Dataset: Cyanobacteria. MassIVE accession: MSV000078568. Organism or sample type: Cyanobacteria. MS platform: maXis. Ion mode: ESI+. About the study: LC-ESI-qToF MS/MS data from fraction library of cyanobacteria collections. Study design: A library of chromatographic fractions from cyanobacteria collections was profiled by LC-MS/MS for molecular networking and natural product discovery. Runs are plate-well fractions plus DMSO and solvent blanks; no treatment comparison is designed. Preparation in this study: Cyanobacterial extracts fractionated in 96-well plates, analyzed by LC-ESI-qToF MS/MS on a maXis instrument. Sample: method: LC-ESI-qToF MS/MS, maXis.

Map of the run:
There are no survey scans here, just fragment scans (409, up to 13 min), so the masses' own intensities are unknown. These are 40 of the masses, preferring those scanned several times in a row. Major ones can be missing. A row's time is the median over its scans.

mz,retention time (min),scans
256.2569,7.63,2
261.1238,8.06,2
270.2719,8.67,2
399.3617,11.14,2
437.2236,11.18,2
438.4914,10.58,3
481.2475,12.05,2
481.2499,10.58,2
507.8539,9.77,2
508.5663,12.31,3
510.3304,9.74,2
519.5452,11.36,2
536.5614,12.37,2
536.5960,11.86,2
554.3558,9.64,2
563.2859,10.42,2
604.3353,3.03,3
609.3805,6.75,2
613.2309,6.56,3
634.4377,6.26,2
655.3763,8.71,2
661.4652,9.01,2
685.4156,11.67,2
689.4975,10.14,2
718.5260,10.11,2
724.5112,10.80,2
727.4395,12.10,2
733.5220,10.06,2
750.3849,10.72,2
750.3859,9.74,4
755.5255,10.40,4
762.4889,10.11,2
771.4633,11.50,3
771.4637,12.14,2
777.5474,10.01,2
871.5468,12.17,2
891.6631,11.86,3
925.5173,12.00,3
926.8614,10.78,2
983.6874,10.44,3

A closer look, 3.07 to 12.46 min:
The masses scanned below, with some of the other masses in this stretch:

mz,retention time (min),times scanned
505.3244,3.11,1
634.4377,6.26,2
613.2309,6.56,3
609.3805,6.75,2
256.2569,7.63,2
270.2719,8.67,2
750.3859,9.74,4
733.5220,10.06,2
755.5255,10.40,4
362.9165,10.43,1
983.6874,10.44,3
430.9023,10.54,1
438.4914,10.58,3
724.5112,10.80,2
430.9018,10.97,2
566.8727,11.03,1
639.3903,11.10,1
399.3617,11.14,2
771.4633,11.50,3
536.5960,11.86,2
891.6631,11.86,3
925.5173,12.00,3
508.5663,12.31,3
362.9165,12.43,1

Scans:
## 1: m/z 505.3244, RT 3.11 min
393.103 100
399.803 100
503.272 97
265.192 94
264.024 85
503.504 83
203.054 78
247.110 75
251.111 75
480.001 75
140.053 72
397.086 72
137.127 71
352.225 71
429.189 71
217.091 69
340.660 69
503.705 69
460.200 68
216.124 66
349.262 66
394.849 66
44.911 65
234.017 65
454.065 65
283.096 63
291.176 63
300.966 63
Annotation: Ion formula probably C26H46N2NaO6+. This ion alone may not settle the call.

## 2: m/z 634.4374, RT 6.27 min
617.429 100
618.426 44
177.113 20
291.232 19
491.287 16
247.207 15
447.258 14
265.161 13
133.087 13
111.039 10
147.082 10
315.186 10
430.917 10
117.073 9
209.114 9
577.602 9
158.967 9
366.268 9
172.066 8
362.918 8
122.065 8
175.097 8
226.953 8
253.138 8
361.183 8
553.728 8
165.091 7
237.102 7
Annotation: Ion formula probably C29H64NO13+. The call may need more than this one scan.

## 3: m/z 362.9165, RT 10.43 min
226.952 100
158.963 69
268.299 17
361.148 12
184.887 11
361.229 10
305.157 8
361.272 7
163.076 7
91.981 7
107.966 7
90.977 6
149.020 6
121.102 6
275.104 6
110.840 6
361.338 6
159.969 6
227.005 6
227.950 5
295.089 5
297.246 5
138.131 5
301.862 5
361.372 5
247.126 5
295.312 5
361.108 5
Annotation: Likely inorganic or metal-containing ion. (p = 0.80)

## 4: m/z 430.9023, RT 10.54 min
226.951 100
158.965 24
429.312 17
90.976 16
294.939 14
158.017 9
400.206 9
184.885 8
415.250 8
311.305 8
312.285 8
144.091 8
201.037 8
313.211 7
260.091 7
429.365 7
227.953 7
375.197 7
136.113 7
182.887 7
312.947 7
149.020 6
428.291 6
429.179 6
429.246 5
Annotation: Likely inorganic or metal-containing ion. This scan alone may not settle the call. (p = 0.64)

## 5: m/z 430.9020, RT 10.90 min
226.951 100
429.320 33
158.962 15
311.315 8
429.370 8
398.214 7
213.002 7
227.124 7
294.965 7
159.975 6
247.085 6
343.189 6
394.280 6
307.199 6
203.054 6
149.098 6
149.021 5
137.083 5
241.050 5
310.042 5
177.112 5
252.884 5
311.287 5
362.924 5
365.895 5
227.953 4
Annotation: Likely inorganic or metal-containing ion. This scan alone may not settle the call. (p = 0.62)

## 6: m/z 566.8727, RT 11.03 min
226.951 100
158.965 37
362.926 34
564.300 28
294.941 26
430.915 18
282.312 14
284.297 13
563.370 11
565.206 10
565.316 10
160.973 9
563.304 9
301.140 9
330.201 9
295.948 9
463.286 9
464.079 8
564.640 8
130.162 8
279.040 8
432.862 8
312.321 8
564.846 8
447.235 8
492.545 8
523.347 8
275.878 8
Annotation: Likely inorganic or metal-containing ion. This scan alone may not settle the call. (p = 0.61)

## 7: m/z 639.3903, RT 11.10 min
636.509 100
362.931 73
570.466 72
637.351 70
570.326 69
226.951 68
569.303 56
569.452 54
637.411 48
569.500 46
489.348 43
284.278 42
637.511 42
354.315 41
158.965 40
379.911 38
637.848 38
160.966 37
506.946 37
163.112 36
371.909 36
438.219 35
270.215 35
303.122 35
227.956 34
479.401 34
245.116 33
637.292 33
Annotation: Ion formula probably C36H56NaO8+. This scan alone may not settle the call.

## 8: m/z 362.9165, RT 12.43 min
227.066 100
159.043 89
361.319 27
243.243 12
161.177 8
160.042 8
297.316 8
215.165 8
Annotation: Likely inorganic or metal-containing ion. This scan alone may not settle the call. (p = 0.69)

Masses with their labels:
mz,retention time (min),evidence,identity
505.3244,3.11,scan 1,tentatively C26H46N2NaO6+
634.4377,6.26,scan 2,tentatively C29H64NO13+
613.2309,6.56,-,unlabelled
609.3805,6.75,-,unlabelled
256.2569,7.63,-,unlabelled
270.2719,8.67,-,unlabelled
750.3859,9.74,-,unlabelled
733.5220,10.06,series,"likely a PEG-type polymer or detergent, one of a series with steps of C2H4O"
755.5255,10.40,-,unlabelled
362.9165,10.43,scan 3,probably an inorganic or metal-containing ion
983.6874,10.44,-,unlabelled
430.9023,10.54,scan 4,probably an inorganic or metal-containing ion
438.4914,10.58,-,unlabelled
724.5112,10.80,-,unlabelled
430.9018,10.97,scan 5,probably an inorganic or metal-containing ion
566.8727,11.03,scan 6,probably an inorganic or metal-containing ion
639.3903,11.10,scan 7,tentatively C36H56NaO8+
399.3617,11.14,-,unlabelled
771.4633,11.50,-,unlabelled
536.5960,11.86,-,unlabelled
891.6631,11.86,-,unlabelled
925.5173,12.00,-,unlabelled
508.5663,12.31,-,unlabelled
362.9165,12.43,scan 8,probably an inorganic or metal-containing ion